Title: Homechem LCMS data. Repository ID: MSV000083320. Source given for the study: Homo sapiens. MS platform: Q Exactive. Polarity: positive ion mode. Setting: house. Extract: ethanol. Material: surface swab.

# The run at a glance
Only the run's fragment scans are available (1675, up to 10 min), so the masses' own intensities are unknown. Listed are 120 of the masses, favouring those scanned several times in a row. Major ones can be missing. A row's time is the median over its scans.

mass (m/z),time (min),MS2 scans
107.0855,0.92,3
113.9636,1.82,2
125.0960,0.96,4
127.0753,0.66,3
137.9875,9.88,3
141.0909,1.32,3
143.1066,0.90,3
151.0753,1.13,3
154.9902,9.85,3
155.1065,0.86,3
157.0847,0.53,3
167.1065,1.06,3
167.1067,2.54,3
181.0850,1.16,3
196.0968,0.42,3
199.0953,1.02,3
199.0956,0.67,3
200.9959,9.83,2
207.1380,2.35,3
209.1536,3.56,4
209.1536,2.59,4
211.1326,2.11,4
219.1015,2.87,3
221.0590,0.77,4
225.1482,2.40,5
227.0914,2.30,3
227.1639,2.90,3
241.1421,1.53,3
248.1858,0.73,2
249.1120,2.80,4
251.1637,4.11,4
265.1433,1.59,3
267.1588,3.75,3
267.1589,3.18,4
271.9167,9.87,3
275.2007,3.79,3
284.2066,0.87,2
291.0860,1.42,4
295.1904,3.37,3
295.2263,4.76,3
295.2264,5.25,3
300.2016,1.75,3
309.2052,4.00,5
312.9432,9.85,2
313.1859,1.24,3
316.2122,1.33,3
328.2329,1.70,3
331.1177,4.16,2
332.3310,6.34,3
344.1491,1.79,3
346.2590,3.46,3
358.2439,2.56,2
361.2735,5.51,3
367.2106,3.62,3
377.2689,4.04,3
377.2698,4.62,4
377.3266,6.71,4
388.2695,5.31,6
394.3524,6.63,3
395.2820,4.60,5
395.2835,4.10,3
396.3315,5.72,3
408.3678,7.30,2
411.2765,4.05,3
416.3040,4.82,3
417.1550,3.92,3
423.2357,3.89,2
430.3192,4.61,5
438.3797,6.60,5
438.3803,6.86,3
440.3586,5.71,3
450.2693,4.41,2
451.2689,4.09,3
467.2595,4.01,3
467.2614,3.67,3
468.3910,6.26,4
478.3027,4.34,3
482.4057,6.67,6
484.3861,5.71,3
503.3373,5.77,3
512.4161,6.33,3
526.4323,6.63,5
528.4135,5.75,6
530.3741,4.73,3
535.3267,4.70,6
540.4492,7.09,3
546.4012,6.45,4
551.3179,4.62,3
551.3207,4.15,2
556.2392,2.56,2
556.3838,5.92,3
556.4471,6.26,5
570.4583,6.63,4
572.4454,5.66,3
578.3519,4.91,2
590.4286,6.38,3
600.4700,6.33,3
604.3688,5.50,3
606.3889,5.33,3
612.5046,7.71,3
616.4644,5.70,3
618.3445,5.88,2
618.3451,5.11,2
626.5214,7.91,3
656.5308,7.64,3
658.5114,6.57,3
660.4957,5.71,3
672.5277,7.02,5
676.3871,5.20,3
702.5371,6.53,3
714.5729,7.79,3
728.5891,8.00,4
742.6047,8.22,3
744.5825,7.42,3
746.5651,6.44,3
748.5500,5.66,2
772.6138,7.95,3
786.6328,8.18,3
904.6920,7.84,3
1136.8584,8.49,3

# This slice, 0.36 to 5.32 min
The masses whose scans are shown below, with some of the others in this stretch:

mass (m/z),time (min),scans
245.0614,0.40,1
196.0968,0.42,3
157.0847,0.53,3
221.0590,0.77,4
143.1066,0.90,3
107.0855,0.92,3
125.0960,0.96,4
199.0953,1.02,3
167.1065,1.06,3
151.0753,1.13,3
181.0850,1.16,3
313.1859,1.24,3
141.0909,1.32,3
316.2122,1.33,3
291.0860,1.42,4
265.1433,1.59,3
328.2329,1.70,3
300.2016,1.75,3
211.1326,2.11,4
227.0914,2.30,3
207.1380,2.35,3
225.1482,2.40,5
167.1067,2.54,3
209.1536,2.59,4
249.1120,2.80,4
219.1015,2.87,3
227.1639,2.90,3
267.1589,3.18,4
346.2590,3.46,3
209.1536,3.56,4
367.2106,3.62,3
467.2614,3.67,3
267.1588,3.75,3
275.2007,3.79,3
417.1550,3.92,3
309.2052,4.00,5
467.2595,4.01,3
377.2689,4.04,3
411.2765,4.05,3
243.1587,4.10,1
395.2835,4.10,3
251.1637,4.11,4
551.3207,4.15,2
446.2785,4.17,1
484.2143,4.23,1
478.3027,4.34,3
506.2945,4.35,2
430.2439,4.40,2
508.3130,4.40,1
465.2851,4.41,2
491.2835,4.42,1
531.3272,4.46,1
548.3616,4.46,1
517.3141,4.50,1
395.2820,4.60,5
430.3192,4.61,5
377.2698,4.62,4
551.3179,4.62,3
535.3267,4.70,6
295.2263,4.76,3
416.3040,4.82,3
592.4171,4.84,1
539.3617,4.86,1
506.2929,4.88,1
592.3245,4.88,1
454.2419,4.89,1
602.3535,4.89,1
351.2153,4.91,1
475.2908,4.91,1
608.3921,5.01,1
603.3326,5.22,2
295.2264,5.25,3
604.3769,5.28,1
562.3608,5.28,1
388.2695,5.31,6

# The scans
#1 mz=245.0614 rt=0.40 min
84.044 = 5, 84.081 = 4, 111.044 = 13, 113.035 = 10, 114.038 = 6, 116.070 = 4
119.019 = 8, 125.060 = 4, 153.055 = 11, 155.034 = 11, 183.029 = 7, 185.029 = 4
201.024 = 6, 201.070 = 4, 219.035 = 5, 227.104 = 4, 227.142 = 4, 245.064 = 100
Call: No annotation.

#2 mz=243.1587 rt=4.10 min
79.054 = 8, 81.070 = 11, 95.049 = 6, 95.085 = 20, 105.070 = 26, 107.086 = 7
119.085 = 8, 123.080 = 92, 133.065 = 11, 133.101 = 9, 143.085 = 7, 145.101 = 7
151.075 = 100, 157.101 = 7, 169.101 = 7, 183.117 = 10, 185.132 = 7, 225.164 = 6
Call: Likely formula C13H22O4 ([M+H]+, ion C13H23O4+).

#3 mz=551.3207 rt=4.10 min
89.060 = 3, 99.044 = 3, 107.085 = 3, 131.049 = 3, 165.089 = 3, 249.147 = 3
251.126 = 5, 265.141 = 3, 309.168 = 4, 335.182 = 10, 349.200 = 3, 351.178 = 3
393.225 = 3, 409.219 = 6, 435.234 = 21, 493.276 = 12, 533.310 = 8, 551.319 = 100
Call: Neutral losses: H2O to 533.310. Ion formula probably C28H48NaO9+.

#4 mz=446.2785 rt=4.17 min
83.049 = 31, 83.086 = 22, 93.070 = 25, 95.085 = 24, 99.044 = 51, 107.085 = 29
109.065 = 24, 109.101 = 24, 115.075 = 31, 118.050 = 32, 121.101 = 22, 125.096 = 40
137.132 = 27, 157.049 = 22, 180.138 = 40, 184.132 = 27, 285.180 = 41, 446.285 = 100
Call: Low-mass fragments fit 125.096 C8H13O+, 118.050 C4H8NO3+, 115.075 C6H11O2+, 99.044 C5H7O2+, 83.049 C5H7O+.

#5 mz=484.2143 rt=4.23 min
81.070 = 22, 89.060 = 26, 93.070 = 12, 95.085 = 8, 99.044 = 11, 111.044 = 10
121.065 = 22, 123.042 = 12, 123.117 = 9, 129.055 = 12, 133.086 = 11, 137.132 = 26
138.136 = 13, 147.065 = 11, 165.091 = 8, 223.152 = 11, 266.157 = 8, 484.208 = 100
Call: Low-mass fragments fit 137.132 C10H17+, 121.065 C8H9O+, 93.070 C7H9+, 89.060 C4H9O2+, 81.070 C6H9+.

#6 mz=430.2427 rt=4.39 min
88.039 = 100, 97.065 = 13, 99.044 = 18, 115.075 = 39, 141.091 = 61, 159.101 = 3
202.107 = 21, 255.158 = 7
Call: Low-mass fragments fit 141.091 C8H13O2+, 115.075 C6H11O2+, 99.044 C5H7O2+, 97.065 C6H9O+, 88.039 C3H6NO2+. Ranked ion formulas (unconfirmed): C21H36NO8+ 0.73.

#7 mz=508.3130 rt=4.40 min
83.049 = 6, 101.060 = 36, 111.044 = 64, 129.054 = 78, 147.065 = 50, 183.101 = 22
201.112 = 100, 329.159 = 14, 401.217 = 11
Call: Likely O=C(CCCCC(=O)OCCCCOC(=O)CCCCC(=O)OCCCCO)OCCCCO (C24H42O10, [M+NH4]+).
Chance of each structure for C24H42O10 [M+NH4]+:
- O=C(CCCCC(=O)OCCCCOC(=O)CCCCC(=O)OCCCCO)OCCCCO, p=0.78
- something else, p=0.22

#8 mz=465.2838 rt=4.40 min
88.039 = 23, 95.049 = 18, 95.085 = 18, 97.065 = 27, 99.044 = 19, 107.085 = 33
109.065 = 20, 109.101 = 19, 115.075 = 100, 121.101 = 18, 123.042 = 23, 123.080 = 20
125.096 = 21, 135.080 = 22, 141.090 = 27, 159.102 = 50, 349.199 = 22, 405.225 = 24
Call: Low-mass fragments fit 159.102 C8H15O3+, 115.075 C6H11O2+, 107.085 C8H11+, 97.065 C6H9O+, 88.039 C3H6NO2+.

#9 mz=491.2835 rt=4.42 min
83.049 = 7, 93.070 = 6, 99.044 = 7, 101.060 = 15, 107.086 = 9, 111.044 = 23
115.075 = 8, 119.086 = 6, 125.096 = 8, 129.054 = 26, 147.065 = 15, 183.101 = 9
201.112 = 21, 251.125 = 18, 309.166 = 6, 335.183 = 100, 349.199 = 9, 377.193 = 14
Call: Ion formula probably C24H43O10+. A better scan would help confirm this.

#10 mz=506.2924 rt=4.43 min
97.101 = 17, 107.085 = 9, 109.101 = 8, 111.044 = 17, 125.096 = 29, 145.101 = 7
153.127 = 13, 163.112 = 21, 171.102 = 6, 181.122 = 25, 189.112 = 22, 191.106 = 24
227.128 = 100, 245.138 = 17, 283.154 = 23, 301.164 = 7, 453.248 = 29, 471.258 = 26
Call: Low-mass fragments fit 163.112 C11H15O+, 153.127 C10H17O+, 125.096 C8H13O+, 111.044 C6H7O2+, 97.101 C7H13+.

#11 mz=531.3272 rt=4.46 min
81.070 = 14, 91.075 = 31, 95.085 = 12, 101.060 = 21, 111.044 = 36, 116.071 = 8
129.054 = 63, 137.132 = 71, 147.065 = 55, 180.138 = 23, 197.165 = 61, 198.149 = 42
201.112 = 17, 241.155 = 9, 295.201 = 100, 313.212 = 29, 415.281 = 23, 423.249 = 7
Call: Ion formula probably C26H47N2O9+.

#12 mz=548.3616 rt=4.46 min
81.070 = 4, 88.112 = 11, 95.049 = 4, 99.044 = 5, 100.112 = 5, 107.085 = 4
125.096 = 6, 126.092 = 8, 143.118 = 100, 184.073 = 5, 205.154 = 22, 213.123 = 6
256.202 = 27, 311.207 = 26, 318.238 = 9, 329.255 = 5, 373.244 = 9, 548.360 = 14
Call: Low-mass fragments fit 143.118 C7H15N2O+, 126.092 C7H12NO+, 125.096 C8H13O+, 88.112 C5H14N+.

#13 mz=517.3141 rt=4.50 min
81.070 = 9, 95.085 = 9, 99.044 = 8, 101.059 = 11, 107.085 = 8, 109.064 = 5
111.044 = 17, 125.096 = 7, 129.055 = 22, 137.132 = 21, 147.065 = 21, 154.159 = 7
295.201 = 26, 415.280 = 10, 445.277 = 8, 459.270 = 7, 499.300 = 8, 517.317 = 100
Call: Low-mass fragments fit 147.065 C6H11O4+, 137.132 C10H17+, 129.055 C6H9O3+, 111.044 C6H7O2+, 101.059 C5H9O2+.

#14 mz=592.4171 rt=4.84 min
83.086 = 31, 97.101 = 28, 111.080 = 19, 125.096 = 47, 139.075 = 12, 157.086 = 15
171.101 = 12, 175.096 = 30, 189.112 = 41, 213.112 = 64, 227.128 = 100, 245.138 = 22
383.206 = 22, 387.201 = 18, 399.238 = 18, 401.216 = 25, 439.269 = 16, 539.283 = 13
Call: Low-mass fragments fit 157.086 C8H13O3+, 125.096 C8H13O+, 111.080 C7H11O+, 97.101 C7H13+, 83.086 C6H11+. Ranked ion formulas (unconfirmed): C32H59NNaO7+ 0.11.

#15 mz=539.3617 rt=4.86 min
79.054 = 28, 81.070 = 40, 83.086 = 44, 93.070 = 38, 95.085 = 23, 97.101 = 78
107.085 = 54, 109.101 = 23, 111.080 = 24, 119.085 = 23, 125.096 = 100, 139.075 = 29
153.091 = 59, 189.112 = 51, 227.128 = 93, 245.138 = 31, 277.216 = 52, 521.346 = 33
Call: Low-mass fragments fit 125.096 C8H13O+, 107.085 C8H11+, 97.101 C7H13+, 83.086 C6H11+, 81.070 C6H9+. Ranked ion formulas (unconfirmed): C27H57O6P2+ 0.22.

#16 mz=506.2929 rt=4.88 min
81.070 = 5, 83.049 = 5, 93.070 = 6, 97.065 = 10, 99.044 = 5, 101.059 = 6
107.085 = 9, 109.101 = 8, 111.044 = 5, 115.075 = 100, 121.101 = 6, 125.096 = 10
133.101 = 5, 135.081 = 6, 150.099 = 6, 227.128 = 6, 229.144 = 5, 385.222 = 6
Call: Low-mass fragments fit 125.096 C8H13O+, 115.075 C6H11O2+, 109.101 C8H13+, 107.085 C8H11+, 97.065 C6H9O+. Ranked ion formulas (unconfirmed): C22H45NNaO10+ 0.09.

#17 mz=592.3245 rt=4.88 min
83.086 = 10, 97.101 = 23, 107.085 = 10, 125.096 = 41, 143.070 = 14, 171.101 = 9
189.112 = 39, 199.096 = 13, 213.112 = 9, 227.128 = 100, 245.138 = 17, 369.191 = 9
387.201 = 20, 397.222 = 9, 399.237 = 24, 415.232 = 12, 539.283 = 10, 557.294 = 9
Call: Low-mass fragments fit 143.070 C7H11O3+, 125.096 C8H13O+, 107.085 C8H11+, 97.101 C7H13+, 83.086 C6H11+. Ranked ion formulas (unconfirmed): C28H51NO10P+ 0.73; C33H47NNaO7+ 0.10.

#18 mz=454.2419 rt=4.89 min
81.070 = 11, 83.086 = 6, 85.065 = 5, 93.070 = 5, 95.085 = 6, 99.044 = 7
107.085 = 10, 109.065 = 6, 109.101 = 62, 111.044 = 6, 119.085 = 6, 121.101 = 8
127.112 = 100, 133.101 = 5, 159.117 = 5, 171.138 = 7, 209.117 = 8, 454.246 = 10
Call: Ion formula probably C21H37NNaO8+. This ion alone may not settle the call.

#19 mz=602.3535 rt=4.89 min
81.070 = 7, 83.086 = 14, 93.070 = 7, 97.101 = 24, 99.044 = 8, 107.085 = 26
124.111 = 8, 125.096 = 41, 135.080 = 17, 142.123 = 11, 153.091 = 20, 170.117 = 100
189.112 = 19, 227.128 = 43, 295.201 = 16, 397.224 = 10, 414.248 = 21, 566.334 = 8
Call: Ion formula probably C30H52NO11+.

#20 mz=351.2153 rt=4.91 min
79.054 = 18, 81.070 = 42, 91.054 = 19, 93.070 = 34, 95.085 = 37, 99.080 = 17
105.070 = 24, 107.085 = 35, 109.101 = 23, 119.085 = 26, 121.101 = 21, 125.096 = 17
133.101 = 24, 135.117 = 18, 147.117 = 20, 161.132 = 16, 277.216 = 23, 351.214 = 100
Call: Neutral losses: C2H2O3 to 277.216. Ion formula probably C18H32NaO5+.

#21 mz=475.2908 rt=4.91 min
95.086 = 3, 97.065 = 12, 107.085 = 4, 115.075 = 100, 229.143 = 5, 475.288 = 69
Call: Likely CC1OC(OC2CCC(OC3CCC(OC4CCC(O)OC4C)OC3C)OC2C)CCC1O (C24H42O9, [M+H]+).
Chance of each structure for C24H42O9 [M+H]+:
- CC1OC(OC2CCC(OC3CCC(OC4CCC(O)OC4C)OC3C)OC2C)CCC1O, p=0.72
- something else, p=0.28

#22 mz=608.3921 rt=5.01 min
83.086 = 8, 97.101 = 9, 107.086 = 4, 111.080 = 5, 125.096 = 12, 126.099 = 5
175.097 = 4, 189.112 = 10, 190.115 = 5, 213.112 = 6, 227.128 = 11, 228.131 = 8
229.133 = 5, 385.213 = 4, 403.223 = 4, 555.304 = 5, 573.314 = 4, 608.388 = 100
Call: Low-mass fragments fit 125.096 C8H13O+, 111.080 C7H11O+, 107.086 C8H11+, 97.101 C7H13+, 83.086 C6H11+.

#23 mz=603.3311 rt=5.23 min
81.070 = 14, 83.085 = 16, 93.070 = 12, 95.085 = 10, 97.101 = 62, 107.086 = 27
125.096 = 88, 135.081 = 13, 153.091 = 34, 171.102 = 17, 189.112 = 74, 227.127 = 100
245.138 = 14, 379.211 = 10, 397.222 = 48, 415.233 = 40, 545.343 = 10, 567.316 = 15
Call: Low-mass fragments fit 171.102 C9H15O3+, 125.096 C8H13O+, 107.086 C8H11+, 97.101 C7H13+, 83.085 C6H11+. Ranked ion formulas (unconfirmed): C37H47O7+ 0.56. Top candidate: [M+H]+ of C37H46O7.

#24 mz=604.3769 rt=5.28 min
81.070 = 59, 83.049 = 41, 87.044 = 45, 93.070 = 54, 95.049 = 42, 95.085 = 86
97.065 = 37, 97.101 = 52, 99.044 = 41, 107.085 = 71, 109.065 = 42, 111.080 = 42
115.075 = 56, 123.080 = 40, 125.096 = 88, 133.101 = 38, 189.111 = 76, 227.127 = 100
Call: Low-mass fragments fit 125.096 C8H13O+, 115.075 C6H11O2+, 107.085 C8H11+, 95.085 C7H11+, 81.070 C6H9+. Ranked ion formulas (unconfirmed): C34H55NO6P+ 0.24.

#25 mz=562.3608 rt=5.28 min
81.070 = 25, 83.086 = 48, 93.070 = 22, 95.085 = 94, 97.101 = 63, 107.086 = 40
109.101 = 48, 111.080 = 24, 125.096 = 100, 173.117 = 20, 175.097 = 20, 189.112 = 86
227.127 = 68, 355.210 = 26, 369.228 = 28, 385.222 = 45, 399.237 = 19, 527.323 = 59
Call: Neutral losses: H2O + NH3 to 527.323. Ion formula probably C28H52NO10+.

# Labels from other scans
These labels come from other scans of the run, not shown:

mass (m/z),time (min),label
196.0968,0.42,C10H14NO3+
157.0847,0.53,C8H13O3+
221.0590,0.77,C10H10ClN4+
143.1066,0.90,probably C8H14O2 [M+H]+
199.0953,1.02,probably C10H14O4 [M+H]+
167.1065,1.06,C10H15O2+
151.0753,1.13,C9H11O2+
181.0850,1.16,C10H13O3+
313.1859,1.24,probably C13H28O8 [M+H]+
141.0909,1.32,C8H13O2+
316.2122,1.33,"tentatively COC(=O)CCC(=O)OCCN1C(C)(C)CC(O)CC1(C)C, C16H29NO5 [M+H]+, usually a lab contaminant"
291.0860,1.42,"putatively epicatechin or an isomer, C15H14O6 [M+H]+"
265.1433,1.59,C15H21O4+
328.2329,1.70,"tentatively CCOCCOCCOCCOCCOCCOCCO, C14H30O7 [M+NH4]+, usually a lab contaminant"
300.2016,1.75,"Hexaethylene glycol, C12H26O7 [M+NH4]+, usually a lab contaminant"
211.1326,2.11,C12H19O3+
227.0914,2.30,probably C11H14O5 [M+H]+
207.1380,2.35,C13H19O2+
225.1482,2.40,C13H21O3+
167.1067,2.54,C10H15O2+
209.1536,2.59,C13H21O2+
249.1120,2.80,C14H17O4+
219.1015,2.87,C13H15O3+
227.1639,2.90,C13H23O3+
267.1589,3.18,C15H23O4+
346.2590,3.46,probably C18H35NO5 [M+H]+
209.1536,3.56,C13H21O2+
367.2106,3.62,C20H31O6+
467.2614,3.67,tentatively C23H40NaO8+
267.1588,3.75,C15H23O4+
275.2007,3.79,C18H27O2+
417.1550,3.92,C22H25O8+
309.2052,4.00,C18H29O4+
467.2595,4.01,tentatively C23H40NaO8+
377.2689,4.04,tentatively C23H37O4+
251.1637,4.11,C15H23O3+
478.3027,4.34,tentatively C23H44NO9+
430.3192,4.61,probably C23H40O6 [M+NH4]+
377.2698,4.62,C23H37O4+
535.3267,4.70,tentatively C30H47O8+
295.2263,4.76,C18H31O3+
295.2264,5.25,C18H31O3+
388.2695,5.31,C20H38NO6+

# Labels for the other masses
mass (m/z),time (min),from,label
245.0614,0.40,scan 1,unknown
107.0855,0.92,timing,probably [M+H-2H2O]+ of the molecule that gives 143.1066 (C8H14O2)
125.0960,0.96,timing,probably [M+H-H2O]+ of the molecule that gives 143.1066 (C8H14O2)
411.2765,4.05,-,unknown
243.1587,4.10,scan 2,probably C13H22O4 [M+H]+
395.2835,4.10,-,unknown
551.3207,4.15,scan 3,tentatively C28H48NaO9+
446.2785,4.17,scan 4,unknown
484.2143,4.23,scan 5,unknown
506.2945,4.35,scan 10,unknown
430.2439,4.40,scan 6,unknown
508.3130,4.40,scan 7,"likely O=C(CCCCC(=O)OCCCCOC(=O)CCCCC(=O)OCCCCO)OCCCCO, C24H42O10 [M+NH4]+, usually a lab contaminant"
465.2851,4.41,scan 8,unknown
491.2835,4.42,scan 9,tentatively C24H43O10+
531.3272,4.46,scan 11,tentatively C26H47N2O9+
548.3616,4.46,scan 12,unknown
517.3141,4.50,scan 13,unknown
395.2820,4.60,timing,probably [M+H-H2O]+ of the molecule that gives 430.3192 (C23H40O6)
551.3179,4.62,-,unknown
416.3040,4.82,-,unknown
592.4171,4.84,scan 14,unknown
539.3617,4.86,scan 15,unknown
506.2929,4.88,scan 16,unknown
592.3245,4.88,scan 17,unknown
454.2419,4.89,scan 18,tentatively C21H37NNaO8+
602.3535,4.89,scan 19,tentatively C30H52NO11+
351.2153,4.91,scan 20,tentatively C18H32NaO5+
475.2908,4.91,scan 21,"likely CC1OC(OC2CCC(OC3CCC(OC4CCC(O)OC4C)OC3C)OC2C)CCC1O, C24H42O9 [M+H]+"
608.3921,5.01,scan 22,unknown
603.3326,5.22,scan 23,unknown
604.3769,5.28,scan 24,unknown
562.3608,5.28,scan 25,tentatively C28H52NO10+

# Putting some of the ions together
- At 0.90 min, 3 masses probably come from one molecule, C8H14O2: 143.1066 [M+H]+, 125.0960 [M+H-H2O]+ and 107.0855 [M+H-2H2O]+.
- At 4.61 min, 2 masses probably come from one molecule, C23H40O6: 430.3192 [M+NH4]+ and 395.2820 [M+H-H2O]+.